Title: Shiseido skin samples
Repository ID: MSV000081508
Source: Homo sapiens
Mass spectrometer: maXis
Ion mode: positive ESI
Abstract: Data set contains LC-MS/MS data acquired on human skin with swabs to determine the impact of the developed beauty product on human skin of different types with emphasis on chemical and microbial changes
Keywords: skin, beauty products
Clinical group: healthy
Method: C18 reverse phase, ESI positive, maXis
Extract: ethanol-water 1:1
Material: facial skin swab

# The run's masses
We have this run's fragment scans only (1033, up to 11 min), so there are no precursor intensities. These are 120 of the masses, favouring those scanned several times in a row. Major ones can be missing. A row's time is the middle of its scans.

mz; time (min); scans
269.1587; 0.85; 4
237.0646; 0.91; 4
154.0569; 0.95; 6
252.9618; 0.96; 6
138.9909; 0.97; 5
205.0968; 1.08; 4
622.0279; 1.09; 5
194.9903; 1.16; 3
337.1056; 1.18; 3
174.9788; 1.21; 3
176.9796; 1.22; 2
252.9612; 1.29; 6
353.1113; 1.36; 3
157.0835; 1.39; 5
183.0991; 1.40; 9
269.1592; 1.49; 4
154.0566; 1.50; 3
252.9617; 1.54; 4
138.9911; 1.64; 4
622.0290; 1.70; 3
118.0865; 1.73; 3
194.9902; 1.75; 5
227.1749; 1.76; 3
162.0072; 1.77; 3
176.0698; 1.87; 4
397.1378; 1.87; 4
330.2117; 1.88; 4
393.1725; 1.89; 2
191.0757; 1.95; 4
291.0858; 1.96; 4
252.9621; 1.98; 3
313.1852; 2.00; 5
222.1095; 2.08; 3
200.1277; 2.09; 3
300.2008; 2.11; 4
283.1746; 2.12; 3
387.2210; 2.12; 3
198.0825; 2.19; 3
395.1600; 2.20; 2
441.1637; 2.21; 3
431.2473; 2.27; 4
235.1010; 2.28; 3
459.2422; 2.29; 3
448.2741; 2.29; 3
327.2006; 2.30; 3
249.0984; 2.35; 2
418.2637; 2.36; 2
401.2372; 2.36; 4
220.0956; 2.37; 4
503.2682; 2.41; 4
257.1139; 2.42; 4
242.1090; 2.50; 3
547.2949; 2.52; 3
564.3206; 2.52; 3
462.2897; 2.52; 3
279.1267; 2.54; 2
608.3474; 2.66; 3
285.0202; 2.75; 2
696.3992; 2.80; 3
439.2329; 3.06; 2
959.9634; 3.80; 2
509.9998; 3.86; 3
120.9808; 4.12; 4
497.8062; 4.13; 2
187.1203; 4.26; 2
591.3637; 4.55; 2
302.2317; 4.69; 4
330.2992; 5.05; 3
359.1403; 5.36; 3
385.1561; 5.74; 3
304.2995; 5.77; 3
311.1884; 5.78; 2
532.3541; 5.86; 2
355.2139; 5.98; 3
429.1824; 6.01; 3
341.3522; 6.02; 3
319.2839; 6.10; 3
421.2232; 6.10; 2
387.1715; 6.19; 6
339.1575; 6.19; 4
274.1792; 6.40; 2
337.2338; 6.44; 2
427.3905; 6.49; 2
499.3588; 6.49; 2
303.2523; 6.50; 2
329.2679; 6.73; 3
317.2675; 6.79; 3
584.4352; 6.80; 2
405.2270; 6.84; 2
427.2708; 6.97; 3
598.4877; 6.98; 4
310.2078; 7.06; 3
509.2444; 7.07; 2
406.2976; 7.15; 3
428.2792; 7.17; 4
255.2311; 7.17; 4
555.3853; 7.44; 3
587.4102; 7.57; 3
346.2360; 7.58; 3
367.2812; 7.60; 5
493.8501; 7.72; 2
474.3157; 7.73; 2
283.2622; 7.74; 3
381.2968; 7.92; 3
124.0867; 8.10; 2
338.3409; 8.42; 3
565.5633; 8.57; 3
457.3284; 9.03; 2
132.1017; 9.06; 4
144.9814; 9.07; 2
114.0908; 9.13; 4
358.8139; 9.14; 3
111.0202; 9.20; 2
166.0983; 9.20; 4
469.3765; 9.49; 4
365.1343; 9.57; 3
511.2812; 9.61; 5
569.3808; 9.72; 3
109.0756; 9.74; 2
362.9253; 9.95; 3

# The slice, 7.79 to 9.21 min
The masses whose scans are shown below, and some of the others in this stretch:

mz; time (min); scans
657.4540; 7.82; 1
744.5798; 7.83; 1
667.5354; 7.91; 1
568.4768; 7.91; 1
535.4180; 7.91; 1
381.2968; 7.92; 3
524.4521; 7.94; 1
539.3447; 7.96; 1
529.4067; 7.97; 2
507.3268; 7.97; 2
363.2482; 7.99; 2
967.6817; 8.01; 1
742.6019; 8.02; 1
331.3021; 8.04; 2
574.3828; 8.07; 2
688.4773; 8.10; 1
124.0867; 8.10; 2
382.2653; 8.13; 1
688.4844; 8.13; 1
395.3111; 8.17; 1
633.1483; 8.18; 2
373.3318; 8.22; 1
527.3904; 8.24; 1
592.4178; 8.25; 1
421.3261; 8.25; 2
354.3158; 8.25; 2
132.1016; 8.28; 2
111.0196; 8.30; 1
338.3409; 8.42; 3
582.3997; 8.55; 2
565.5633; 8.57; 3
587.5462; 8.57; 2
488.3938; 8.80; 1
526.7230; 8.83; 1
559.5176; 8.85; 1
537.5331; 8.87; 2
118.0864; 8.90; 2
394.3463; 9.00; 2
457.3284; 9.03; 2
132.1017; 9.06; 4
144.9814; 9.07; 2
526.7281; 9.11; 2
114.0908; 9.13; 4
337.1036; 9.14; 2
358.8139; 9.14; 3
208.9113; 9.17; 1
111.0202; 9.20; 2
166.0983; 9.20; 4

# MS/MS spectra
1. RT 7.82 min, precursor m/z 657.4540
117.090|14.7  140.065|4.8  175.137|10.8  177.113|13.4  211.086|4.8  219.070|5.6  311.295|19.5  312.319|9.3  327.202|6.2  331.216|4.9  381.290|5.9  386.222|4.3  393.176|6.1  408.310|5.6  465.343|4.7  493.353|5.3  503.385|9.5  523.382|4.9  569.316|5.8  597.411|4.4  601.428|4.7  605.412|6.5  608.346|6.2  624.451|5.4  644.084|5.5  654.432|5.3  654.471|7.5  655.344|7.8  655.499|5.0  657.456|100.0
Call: Tentative composition C34H66NaO10+. This ion alone may not settle the call.

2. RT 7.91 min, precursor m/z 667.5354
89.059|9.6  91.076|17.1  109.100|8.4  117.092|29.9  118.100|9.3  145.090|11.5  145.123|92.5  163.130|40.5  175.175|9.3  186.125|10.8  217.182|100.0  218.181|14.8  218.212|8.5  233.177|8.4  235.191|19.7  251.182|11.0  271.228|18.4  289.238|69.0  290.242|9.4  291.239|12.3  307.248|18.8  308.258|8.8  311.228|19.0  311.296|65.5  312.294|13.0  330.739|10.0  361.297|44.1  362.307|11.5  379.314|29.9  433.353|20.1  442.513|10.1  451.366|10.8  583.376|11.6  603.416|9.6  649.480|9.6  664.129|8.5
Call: Fragments with one fitting formula: 91.076 C4H11O2+, 89.059 C4H9O2+.

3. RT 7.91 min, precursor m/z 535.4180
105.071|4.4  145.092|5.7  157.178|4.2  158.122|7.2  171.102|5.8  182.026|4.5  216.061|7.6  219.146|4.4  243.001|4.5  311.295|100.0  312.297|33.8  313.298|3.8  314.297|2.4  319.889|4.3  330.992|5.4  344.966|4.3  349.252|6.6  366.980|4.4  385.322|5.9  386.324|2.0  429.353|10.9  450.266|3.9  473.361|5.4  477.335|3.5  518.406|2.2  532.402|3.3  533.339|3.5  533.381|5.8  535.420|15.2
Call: Ion C29H59O8+, likely [M+H]+ of C29H58O8; structure open. (p = 0.76). Class: Glycerolipids. This scan alone may not settle the call.
Structure candidates for C29H58O8 [M+H]+, most likely first: CCCCCCCCCCCCCCCCCC(=O)OCCOCC(O)COCCOCCOCCO (in silico) (0.12) | other (0.88)
Fragment ions: 535.420: C29H59O8+ (precursor) | 429.353: C25H49O5+ | 311.295: C20H39O2+ | 171.102: C9H15O3+ | 105.071: C8H9+

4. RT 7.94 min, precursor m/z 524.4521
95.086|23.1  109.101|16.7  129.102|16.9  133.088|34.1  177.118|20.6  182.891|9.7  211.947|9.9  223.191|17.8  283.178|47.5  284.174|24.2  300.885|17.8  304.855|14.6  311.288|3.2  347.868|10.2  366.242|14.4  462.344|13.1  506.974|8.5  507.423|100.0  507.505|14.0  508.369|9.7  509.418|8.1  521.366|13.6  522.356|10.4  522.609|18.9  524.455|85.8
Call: Tentative composition C28H62NO7+.

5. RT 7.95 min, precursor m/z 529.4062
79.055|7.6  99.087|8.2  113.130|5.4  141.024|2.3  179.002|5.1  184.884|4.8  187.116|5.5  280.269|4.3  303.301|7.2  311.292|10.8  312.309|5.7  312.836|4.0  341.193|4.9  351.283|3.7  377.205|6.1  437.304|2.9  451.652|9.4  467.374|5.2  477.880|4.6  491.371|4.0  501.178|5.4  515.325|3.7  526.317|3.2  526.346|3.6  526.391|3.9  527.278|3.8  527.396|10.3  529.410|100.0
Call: Composition C28H58NaO7+; not identified further. This ion alone may not settle the call.

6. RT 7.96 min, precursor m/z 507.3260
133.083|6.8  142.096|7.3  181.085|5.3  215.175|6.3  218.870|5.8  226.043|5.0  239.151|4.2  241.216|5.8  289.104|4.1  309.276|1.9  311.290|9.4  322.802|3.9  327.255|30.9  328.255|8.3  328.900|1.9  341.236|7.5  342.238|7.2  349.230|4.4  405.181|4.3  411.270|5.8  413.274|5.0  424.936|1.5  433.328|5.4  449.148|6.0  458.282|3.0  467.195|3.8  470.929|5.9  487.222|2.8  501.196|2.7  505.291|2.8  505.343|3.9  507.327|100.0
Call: Tentative composition C27H48NaO7+. This scan alone may not settle the call. (p = 0.74).
Fragment ions: 507.327: C27H48NaO7+ (precursor) | 433.328: C25H46NaO4+ (loss of C2H2O3) | 341.236: C19H33O5+ | 327.255: C19H35O4+ | 241.216: C15H29O2+ | 239.151: C10H23O6+

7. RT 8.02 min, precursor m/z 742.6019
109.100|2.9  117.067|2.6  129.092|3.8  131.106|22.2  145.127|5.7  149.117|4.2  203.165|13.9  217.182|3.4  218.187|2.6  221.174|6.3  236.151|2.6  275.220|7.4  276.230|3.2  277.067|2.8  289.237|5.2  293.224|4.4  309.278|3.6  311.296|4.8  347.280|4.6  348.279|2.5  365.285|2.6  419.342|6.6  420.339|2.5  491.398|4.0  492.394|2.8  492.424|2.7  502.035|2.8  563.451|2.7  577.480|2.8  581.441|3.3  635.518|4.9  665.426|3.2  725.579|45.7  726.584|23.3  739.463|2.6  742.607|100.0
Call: Precursor loses NH3 to 725.579. Formula candidates: C46H80NO6+ 0.31.

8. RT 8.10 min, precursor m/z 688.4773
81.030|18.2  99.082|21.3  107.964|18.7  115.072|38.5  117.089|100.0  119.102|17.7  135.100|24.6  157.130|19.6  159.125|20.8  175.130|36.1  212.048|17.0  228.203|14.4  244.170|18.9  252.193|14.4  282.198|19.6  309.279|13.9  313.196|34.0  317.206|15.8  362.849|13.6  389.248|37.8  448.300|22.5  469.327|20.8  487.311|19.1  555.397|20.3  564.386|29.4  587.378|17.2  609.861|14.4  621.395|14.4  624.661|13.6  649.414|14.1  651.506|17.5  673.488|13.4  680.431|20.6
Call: Fragments with one fitting formula: 135.100 C6H15O3+, 99.082 C6H11O+.

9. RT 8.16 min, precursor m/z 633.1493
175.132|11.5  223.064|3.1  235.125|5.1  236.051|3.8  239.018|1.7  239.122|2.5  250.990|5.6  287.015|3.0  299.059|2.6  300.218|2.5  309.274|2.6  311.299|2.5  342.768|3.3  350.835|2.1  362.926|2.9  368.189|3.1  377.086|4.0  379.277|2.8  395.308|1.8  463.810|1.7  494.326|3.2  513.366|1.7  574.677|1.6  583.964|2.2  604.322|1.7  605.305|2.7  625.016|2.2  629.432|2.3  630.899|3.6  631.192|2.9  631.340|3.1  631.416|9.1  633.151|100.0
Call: Tentative composition C27H30NaO16+. This scan alone may not settle the call.

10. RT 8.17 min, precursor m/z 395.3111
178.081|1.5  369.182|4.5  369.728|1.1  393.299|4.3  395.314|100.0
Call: Tentative composition C24H43O4+. This scan alone may not settle the call.

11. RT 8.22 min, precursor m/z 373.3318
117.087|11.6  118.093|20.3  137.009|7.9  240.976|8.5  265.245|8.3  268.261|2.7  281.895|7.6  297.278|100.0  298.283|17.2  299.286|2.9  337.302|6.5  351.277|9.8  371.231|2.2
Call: Tentative composition C22H45O4+. This scan alone may not settle the call. (p = 0.67).
Fragment ions: 297.278: C19H37O2+ (loss of C3H8O2)

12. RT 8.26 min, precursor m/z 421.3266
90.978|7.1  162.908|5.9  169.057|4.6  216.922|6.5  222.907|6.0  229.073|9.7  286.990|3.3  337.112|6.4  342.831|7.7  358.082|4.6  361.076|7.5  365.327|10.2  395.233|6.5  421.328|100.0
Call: Tentative composition C24H46NaO4+. This ion alone may not settle the call.

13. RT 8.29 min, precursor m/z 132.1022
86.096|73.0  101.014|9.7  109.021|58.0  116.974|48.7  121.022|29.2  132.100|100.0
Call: Ion C6H14NO2+, likely [M+H]+ of C6H13NO2; structure open.

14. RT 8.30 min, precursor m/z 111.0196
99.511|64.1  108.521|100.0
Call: Tentative composition C2H8O3P+. This scan alone may not settle the call.

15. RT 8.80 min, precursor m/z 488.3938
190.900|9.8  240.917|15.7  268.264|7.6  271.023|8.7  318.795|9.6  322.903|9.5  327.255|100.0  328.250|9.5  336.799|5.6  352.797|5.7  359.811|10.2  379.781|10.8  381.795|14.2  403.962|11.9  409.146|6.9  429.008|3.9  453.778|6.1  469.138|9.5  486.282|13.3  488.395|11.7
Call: Tentative composition C27H54NO6+.
Fragment ions: 488.395: C27H54NO6+ (precursor) | 328.250: C18H34NO4+ | 327.255: C19H35O4+ | 268.264: C17H34NO+

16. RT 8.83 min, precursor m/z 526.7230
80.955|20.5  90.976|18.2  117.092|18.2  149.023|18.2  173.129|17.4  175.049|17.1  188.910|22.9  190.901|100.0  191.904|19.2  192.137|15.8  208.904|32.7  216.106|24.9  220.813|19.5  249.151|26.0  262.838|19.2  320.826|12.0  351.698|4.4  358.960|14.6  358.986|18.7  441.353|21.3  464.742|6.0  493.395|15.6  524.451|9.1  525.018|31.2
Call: Reads as inorganic or metal-containing ion. This scan alone may not settle the call. (p = 0.68)

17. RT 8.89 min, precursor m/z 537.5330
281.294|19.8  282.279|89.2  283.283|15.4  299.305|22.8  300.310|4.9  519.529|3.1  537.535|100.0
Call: Tentatively N-[2-(hexadecanoylamino)ethyl]hexadecanamide, CCCCCCCCCCCCCCCC(=O)NCCNC(=O)CCCCCCCCCCCCCCC or a related isomer (C34H68N2O2, [M+H]+). (p = 0.68).
Fragment ions: 537.535: C34H69N2O2+ (precursor) | 299.305: C18H39N2O+ | 282.279: C18H36NO+ | 281.294: C18H37N2+

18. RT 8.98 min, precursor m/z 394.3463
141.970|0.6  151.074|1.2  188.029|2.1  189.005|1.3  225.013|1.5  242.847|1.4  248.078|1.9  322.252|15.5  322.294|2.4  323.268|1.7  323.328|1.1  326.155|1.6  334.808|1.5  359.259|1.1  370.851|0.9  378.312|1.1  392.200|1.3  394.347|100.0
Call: Ion C28H44N+, likely [M+H]+ of C28H43N; structure open. This scan alone may not settle the call. (p = 0.85).
Structure candidates for C28H43N [M+H]+, most likely first: DODPA, CC(C)(C)CC(C)(C)c1ccc(Nc2ccc(C(C)(C)CC(C)(C)C)cc2)cc1 (0.40) | other (0.60)
Fragment ions: 394.347: C28H44N+ (precursor) | 378.312: C27H40N+ (loss of CH4) | 322.252: C23H32N+ (loss of C5H12)

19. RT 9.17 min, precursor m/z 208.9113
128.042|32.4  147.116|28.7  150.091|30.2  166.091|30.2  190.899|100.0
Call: Tentative composition C4H5Cl4O+. This scan alone may not settle the call.

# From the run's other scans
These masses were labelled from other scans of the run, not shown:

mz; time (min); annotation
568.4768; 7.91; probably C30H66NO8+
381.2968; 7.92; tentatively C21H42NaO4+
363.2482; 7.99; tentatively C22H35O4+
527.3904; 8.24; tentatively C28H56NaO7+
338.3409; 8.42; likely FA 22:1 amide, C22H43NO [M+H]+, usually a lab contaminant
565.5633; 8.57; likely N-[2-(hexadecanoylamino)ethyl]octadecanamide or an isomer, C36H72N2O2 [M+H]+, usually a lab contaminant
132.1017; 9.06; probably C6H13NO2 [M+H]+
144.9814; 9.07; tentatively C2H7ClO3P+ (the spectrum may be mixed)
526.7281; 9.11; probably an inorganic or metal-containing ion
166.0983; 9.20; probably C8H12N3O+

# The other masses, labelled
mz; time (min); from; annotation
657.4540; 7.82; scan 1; tentatively C34H66NaO10+
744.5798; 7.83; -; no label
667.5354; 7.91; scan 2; no label
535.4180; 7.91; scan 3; probably C29H58O8 [M+H]+
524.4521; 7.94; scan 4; tentatively C28H62NO7+
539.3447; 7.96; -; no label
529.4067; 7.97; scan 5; probably C28H58NaO7+
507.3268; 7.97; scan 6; tentatively C27H48NaO7+
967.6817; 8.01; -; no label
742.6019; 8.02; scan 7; no label
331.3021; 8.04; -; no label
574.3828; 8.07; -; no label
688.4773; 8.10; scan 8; no label
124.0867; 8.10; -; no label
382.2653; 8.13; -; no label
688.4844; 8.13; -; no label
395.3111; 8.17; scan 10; tentatively C24H43O4+
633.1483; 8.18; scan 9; tentatively C27H30NaO16+
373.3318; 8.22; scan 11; tentatively C22H45O4+
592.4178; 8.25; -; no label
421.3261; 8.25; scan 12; tentatively C24H46NaO4+
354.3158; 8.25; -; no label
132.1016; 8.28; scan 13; probably C6H13NO2 [M+H]+
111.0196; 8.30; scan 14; tentatively C2H8O3P+
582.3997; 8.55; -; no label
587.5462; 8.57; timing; probably [M+Na]+ of the molecule that gives 565.5633 (likely N-[2-(hexadecanoylamino)ethyl]octadecanamide or an isomer), usually a lab contaminant
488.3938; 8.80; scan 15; tentatively C27H54NO6+
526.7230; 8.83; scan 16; probably an inorganic or metal-containing ion
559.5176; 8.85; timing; probably [M+Na]+ of the molecule that gives 537.5331 (tentatively N-[2-(hexadecanoylamino)ethyl]hexadecanamide or an isomer), usually a lab contaminant
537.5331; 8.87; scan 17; tentatively N-[2-(hexadecanoylamino)ethyl]hexadecanamide or an isomer, C34H68N2O2 [M+H]+, usually a lab contaminant
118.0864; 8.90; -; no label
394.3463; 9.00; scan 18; probably C28H43N [M+H]+
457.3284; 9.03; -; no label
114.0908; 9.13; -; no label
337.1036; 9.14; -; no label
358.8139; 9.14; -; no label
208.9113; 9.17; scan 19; tentatively C4H5Cl4O+
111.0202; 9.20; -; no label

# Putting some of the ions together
- At 8.57 min, 2 masses probably come from one molecule, likely N-[2-(hexadecanoylamino)ethyl]octadecanamide or an isomer (C36H72N2O2), usually a lab contaminant: 565.5633 [M+H]+ and 587.5462 [M+Na]+.
- At 8.87 min, 2 masses probably come from one molecule, tentatively N-[2-(hexadecanoylamino)ethyl]hexadecanamide or an isomer (C34H68N2O2), usually a lab contaminant: 537.5331 [M+H]+ and 559.5176 [M+Na]+.